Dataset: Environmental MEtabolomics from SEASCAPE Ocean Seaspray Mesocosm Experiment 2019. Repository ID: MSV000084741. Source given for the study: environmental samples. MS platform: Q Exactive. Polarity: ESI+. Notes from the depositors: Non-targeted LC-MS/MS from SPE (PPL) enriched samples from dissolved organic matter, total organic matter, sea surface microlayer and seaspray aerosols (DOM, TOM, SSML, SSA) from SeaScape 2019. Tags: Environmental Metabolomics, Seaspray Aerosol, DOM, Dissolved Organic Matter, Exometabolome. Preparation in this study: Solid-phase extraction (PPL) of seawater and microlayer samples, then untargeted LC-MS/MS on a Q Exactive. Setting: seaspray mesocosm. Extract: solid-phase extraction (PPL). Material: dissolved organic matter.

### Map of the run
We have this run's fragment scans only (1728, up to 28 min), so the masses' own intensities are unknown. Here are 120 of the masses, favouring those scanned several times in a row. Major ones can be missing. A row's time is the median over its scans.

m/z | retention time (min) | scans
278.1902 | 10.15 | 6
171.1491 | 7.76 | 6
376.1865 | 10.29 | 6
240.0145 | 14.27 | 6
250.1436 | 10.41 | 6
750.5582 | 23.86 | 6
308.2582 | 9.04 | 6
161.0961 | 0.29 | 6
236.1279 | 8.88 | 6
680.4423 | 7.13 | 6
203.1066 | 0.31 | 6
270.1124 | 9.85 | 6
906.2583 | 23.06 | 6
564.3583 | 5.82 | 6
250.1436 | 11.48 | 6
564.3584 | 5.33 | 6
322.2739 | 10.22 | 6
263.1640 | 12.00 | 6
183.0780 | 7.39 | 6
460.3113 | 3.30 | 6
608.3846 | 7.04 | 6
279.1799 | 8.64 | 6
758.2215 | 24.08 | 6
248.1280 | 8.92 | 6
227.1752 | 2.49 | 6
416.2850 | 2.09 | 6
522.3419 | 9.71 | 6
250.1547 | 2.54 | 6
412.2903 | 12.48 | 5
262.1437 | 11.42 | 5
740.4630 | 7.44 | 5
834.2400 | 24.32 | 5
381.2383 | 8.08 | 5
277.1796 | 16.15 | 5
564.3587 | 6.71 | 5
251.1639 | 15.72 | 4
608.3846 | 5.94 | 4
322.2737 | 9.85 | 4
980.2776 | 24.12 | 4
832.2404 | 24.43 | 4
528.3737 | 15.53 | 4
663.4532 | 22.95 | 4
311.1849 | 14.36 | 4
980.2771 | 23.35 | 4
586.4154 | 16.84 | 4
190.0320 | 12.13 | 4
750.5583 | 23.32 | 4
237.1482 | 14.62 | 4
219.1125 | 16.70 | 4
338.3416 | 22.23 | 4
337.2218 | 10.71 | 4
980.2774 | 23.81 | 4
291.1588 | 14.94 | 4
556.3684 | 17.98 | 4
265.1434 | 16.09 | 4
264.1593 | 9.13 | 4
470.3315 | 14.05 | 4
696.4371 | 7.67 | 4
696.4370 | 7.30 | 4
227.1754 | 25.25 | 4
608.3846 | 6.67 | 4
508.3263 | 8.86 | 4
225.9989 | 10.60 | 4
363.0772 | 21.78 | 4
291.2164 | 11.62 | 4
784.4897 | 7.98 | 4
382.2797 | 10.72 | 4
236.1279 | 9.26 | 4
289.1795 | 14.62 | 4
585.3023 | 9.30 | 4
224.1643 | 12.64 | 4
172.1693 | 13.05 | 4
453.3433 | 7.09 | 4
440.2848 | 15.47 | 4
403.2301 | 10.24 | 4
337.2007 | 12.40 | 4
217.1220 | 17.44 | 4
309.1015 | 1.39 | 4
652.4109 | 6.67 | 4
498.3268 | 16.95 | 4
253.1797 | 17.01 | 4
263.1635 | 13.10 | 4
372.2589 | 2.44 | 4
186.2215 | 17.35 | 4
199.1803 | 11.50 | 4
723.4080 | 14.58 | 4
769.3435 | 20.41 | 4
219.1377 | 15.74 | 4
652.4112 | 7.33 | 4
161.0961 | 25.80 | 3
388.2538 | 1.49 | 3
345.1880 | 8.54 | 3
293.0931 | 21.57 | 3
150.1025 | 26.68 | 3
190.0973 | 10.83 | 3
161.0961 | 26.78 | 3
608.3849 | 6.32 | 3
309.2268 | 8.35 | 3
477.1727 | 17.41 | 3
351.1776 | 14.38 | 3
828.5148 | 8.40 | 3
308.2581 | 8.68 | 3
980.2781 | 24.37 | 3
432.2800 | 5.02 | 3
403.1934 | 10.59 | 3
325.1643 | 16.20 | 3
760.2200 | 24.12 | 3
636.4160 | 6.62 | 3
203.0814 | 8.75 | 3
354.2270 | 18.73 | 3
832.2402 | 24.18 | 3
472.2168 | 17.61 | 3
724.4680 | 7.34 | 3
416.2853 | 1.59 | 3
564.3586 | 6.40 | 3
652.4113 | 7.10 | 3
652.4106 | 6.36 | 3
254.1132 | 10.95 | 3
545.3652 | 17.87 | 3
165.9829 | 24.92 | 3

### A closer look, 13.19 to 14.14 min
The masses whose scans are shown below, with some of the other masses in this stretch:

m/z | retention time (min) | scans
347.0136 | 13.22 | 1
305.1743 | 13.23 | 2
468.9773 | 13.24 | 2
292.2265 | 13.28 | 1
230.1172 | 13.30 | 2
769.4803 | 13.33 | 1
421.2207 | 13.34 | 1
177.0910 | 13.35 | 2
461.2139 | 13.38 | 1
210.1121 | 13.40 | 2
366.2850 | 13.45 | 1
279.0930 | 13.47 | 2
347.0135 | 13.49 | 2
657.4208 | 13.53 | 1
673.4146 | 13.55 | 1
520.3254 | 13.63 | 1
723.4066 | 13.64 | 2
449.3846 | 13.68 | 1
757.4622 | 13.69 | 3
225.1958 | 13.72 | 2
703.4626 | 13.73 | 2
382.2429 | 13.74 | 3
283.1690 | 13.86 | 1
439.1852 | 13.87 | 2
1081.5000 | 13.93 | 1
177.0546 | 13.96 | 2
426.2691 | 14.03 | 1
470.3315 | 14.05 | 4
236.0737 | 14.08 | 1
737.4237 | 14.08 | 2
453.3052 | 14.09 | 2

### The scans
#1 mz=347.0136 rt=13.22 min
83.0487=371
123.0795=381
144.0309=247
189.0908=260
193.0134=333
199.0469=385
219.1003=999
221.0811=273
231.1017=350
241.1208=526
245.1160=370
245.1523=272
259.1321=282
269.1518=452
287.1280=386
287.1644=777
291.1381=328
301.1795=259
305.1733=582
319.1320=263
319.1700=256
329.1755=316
Low-mass fragments fit 83.0487 C5H7O+.

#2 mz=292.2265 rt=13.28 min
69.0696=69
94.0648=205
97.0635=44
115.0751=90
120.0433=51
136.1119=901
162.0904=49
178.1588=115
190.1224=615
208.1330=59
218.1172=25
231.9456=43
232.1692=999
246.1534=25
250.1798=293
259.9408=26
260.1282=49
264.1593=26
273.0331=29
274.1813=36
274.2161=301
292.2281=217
Ion C18H30NO2+, likely [M+H]+ of C18H29NO2; structure open.
Chance of each structure for C18H29NO2 [M+H]+:
- CC(C)c1cccc(C(C)C)c1NC(=O)CCCCCO (in silico) (15%)
- something else (85%)
Assigned peaks:
- 69.0696 = C5H9+
- 94.0648 = C6H8N+
- 115.0751 = C6H11O2+
- 120.0433 = C7H6NO+
- 136.1119 = C9H14N+
- 162.0904 = C10H12NO+
- 178.1588 = C12H20N+
- 190.1224 = C12H16NO+
- 208.1330 = C12H18NO2+
- 232.1692 = C15H22NO+
- 250.1798 = C15H24NO2+
- 274.2161 = C18H28NO+
- 292.2281 = precursor

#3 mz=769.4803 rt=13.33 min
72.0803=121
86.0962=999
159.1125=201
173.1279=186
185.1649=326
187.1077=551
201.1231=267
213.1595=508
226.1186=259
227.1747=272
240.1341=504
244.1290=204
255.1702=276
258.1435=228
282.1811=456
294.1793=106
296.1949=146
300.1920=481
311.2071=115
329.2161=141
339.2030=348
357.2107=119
Ion C36H65N8O10+, likely [M+H]+ of C36H64N8O10; structure open. Likely class: Carboxylic acids and derivatives.
Assigned peaks:
- 72.0803 = C4H10N+
- 86.0962 = C5H12N+
- 159.1125 = C7H15N2O2+
- 173.1279 = C8H17N2O2+
- 185.1649 = C10H21N2O+
- 187.1077 = C8H15N2O3+
- 201.1231 = C9H17N2O3+
- 213.1595 = C11H21N2O2+
- 226.1186 = C10H16N3O3+
- 227.1747 = C12H23N2O2+
- 240.1341 = C11H18N3O3+
- 244.1290 = C10H18N3O4+
- 255.1702 = C13H23N2O3+
- 258.1435 = C11H20N3O4+
- 282.1811 = C14H24N3O3+
- 294.1793 = C13H22N6O2+•
- 296.1949 = C13H24N6O2+•
- 311.2071 = C15H27N4O3+
- 329.2161 = C13H27N7O3+•
- 357.2107 = C15H33O9+

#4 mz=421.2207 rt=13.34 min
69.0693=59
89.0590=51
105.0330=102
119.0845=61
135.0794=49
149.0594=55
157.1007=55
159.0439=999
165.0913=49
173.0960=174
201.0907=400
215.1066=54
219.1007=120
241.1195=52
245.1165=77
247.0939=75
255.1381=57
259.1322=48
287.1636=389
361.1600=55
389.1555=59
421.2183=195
Low-mass fragments fit 157.1007 C12H13+, 105.0330 C7H5O+, 89.0590 C4H9O2+, 69.0693 C5H9+. Tentative formulas, best first: C23H33O7+, score 0.21.

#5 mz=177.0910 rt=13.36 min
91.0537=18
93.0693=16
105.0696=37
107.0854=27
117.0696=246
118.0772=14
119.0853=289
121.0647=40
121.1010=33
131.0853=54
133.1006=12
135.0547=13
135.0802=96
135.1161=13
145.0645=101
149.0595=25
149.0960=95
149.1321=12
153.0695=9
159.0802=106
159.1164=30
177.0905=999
The ion is C11H13O2+.
Assigned peaks:
- 91.0537 = C7H7+
- 93.0693 = C7H9+
- 105.0696 = C8H9+
- 107.0854 = C8H11+
- 117.0696 = C9H9+
- 119.0853 = C9H11+
- 121.0647 = C8H9O+
- 121.1010 = C9H13+
- 131.0853 = C10H11+
- 133.1006 = C10H13+
- 135.0802 = C9H11O+
- 145.0645 = C10H9O+
- 149.0595 = C9H9O2+
- 149.0960 = C10H13O+
- 159.0802 = C11H11O+
- 177.0905 = precursor

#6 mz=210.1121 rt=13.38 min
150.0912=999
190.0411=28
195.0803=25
Ion C11H16NO3+, likely [M+H]+ of C11H15NO3; structure open.
Assigned peaks:
- 150.0912 = C9H12NO+

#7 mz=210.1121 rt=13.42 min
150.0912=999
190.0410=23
Ion C11H16NO3+, likely [M+H]+ of C11H15NO3; structure open.
Assigned peaks:
- 150.0912 = C9H12NO+

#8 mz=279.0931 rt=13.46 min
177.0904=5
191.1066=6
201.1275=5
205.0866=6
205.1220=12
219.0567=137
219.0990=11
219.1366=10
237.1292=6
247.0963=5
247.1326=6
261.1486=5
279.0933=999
The ion is C18H16OP+.

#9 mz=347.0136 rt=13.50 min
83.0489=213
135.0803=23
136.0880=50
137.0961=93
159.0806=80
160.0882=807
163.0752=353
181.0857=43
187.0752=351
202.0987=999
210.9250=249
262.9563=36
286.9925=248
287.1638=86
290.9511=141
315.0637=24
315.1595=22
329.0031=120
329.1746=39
Neutral losses: H2O to 329.0031, C4H8 to 290.9511, C2H4O2 to 286.9925. Low-mass fragments fit 137.0961 C9H13O+, 83.0489 C5H7O+.

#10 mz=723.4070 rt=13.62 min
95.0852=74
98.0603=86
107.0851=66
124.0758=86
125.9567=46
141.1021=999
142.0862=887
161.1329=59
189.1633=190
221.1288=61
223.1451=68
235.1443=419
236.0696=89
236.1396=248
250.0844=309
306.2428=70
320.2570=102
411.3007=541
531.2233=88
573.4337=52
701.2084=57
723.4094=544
Low-mass fragments fit 142.0862 C7H12NO2+, 141.1021 C7H13N2O+, 124.0758 C7H10NO+, 107.0851 C8H11+, 98.0603 C5H8NO+, 95.0852 C7H11+.

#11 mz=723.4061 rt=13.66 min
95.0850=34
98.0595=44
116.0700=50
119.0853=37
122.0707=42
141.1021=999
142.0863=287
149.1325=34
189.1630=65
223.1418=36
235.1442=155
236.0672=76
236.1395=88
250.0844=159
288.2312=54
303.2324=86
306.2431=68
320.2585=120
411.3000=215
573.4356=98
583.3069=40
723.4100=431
Low-mass fragments fit 142.0863 C7H12NO2+, 141.1021 C7H13N2O+, 116.0700 C5H10NO2+.

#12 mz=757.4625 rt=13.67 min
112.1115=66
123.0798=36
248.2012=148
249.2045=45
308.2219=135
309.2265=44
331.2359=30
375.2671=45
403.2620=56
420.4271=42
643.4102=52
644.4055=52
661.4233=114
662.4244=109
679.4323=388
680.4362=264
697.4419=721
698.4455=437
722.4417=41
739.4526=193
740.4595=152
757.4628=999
Best ion formula, uncertain: C42H65N2O10+. This scan alone may not settle the call.
Assigned peaks:
- 112.1115 = C7H14N+
- 123.0798 = C8H11O+
- 248.2012 = C16H26NO+
- 308.2219 = C18H30NO3+
- 375.2671 = C27H35O+
- 403.2620 = C28H35O2+
- 643.4102 = C40H55N2O5+
- 662.4244 = C37H60NO9+
- 679.4323 = C40H59N2O7+
- 680.4362 = C37H62NO10+
- 697.4419 = C40H61N2O8+
- 739.4526 = C42H63N2O9+
- 740.4595 = C42H64N2O9+•
- 757.4628 = precursor

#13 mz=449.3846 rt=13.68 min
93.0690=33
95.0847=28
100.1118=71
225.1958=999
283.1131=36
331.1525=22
The ion is C26H49N4O2+.
Assigned peaks:
- 100.1118 = C6H14N+
- 225.1958 = C13H25N2O+

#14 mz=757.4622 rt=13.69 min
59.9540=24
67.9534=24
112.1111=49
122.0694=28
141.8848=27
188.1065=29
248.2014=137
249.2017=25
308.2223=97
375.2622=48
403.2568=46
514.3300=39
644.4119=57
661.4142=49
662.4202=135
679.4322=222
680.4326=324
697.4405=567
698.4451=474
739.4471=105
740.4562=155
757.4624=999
Best ion formula, uncertain: C42H65N2O10+. This scan alone may not settle the call.

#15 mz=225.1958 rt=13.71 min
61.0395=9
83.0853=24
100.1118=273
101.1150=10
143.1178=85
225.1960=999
[M+H]+ of C13H24N2O: Dicyclohexylurea, O=C(NC1CCCCC1)NC1CCCCC1. Likely class: Organic carbonic acids and derivatives.
Chance of each structure for C13H24N2O [M+H]+:
- Dicyclohexylurea, O=C(NC1CCCCC1)NC1CCCCC1 (98%)
- something else (2%)
Assigned peaks:
- 83.0853 = C6H11+
- 100.1118 = C6H14N+
- 143.1178 = C7H15N2O+
- 225.1960 = precursor

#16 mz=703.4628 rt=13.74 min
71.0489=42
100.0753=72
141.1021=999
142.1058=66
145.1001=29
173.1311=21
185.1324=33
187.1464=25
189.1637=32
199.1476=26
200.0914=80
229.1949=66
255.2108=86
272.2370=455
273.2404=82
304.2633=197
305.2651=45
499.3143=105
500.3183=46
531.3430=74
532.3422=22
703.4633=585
Low-mass fragments fit 141.1021 C7H13N2O+, 100.0753 C5H10NO+. Tentative formulas, best first: C38H63N4O8+, score 0.16.

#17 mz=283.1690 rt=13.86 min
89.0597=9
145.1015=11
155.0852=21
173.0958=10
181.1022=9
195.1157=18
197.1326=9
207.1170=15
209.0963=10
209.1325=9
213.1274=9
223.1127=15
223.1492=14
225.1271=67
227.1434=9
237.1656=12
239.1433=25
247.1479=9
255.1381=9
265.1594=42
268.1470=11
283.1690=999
The ion is C19H23O2+.
Chance of each structure for C19H22O2 [M+H]+:
- CC12CCC(=O)C=C1C=CC1=C2CCC2(C)C(=O)CCC12 (10%)
- something else (90%)
Assigned peaks:
- 145.1015 = C11H13+
- 155.0852 = C12H11+
- 173.0958 = C12H13O+
- 195.1157 = C15H15+
- 197.1326 = C15H17+
- 207.1170 = C16H15+
- 209.0963 = C15H13O+
- 209.1325 = C16H17+
- 213.1274 = C15H17O+
- 225.1271 = C16H17O+
- 227.1434 = C16H19O+
- 239.1433 = C17H19O+
- 247.1479 = C19H19+
- 255.1381 = C17H19O2+
- 283.1690 = precursor

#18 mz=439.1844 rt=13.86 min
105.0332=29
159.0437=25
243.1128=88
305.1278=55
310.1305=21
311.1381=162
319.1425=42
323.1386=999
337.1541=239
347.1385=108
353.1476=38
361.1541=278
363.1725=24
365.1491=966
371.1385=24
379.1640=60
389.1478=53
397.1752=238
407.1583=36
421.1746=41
Ion C24H27N2O6+, likely [M+H]+ of C24H26N2O6; structure open.
Assigned peaks:
- 243.1128 = C14H15N2O2+
- 305.1278 = C19H17N2O2+
- 311.1381 = C18H19N2O3+
- 323.1386 = C19H19N2O3+
- 337.1541 = C20H21N2O3+
- 347.1385 = C21H19N2O3+
- 361.1541 = C22H21N2O3+
- 365.1491 = C21H21N2O4+
- 379.1640 = C22H23N2O4+
- 389.1478 = C23H21N2O4+
- 397.1752 = C22H25N2O5+
- 421.1746 = C24H25N2O5+

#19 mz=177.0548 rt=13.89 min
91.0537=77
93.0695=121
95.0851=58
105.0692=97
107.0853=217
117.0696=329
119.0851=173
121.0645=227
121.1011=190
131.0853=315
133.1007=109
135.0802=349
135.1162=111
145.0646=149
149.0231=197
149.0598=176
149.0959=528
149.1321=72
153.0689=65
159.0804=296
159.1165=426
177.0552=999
Best ion formula, uncertain: C10H9O3+.

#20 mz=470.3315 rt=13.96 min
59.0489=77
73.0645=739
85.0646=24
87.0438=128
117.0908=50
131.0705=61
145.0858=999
Ion C22H48NO9+, likely [M+NH4]+ of C22H44O9; structure open.
Assigned peaks:
- 59.0489 = C3H7O+
- 73.0645 = C4H9O+
- 87.0438 = C4H7O2+
- 117.0908 = C6H13O2+
- 131.0705 = C6H11O3+
- 145.0858 = C7H13O3+

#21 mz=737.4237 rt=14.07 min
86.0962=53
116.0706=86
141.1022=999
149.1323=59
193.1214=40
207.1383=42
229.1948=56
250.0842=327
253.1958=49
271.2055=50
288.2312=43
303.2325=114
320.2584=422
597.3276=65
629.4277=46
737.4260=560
Low-mass fragments fit 149.1323 C11H17+, 141.1022 C7H13N2O+, 116.0706 C5H10NO2+, 86.0962 C5H12N+.

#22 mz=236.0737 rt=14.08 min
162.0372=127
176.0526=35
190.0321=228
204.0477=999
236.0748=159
Ion C12H14NO2S+, likely [M+H]+ of C12H13NO2S; structure open.
Assigned peaks:
- 162.0372 = C9H8NS+
- 190.0321 = C10H8NOS+
- 204.0477 = C11H10NOS+
- 236.0748 = precursor

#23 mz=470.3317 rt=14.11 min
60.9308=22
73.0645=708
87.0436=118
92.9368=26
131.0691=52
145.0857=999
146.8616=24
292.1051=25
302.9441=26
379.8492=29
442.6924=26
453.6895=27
Ion C22H48NO9+, likely [M+NH4]+ of C22H44O9; structure open.
Assigned peaks:
- 73.0645 = C4H9O+
- 87.0436 = C4H7O2+
- 131.0691 = C6H11O3+
- 145.0857 = C7H13O3+

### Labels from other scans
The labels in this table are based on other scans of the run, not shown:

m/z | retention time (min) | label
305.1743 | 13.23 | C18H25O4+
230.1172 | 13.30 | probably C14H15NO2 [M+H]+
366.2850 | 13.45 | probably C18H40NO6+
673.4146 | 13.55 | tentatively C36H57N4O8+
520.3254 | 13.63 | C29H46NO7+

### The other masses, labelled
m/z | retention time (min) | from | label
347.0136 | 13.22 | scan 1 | unassigned
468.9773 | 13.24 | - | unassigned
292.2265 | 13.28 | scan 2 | probably C18H29NO2 [M+H]+
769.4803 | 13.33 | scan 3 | probably C36H64N8O10 [M+H]+
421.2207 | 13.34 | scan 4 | unassigned
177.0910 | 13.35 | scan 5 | C11H13O2+
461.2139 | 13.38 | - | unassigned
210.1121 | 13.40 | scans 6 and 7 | probably C11H15NO3 [M+H]+
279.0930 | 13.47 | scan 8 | probably C18H16OP+
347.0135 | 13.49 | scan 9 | unassigned
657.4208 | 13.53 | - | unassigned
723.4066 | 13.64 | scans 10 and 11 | unassigned
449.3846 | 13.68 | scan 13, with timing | probably [2M+H]+ of the molecule that gives 225.1958 (Dicyclohexylurea), usually a lab contaminant
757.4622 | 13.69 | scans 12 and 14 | tentatively C42H65N2O10+
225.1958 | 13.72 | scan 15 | Dicyclohexylurea, C13H24N2O [M+H]+, usually a lab contaminant
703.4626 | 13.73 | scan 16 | unassigned
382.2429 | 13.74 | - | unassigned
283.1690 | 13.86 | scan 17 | C19H23O2+
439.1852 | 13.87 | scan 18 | probably C24H26N2O6 [M+H]+
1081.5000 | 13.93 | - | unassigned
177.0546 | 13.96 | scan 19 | tentatively C10H9O3+
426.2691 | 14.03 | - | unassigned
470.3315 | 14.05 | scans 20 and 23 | probably C22H44O9 [M+NH4]+
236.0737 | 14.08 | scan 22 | probably C12H13NO2S [M+H]+
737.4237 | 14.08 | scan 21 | unassigned
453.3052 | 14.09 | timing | probably [M+H]+ of the molecule that gives 470.3315 (C22H44O9)

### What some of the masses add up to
- At 13.72 min, 2 masses probably come from one molecule, Dicyclohexylurea (C13H24N2O), usually a lab contaminant: 225.1958 [M+H]+ and 449.3846 [2M+H]+.
- At 14.05 min, 2 masses probably come from one molecule, C22H44O9: 470.3315 [M+NH4]+ and 453.3052 [M+H]+.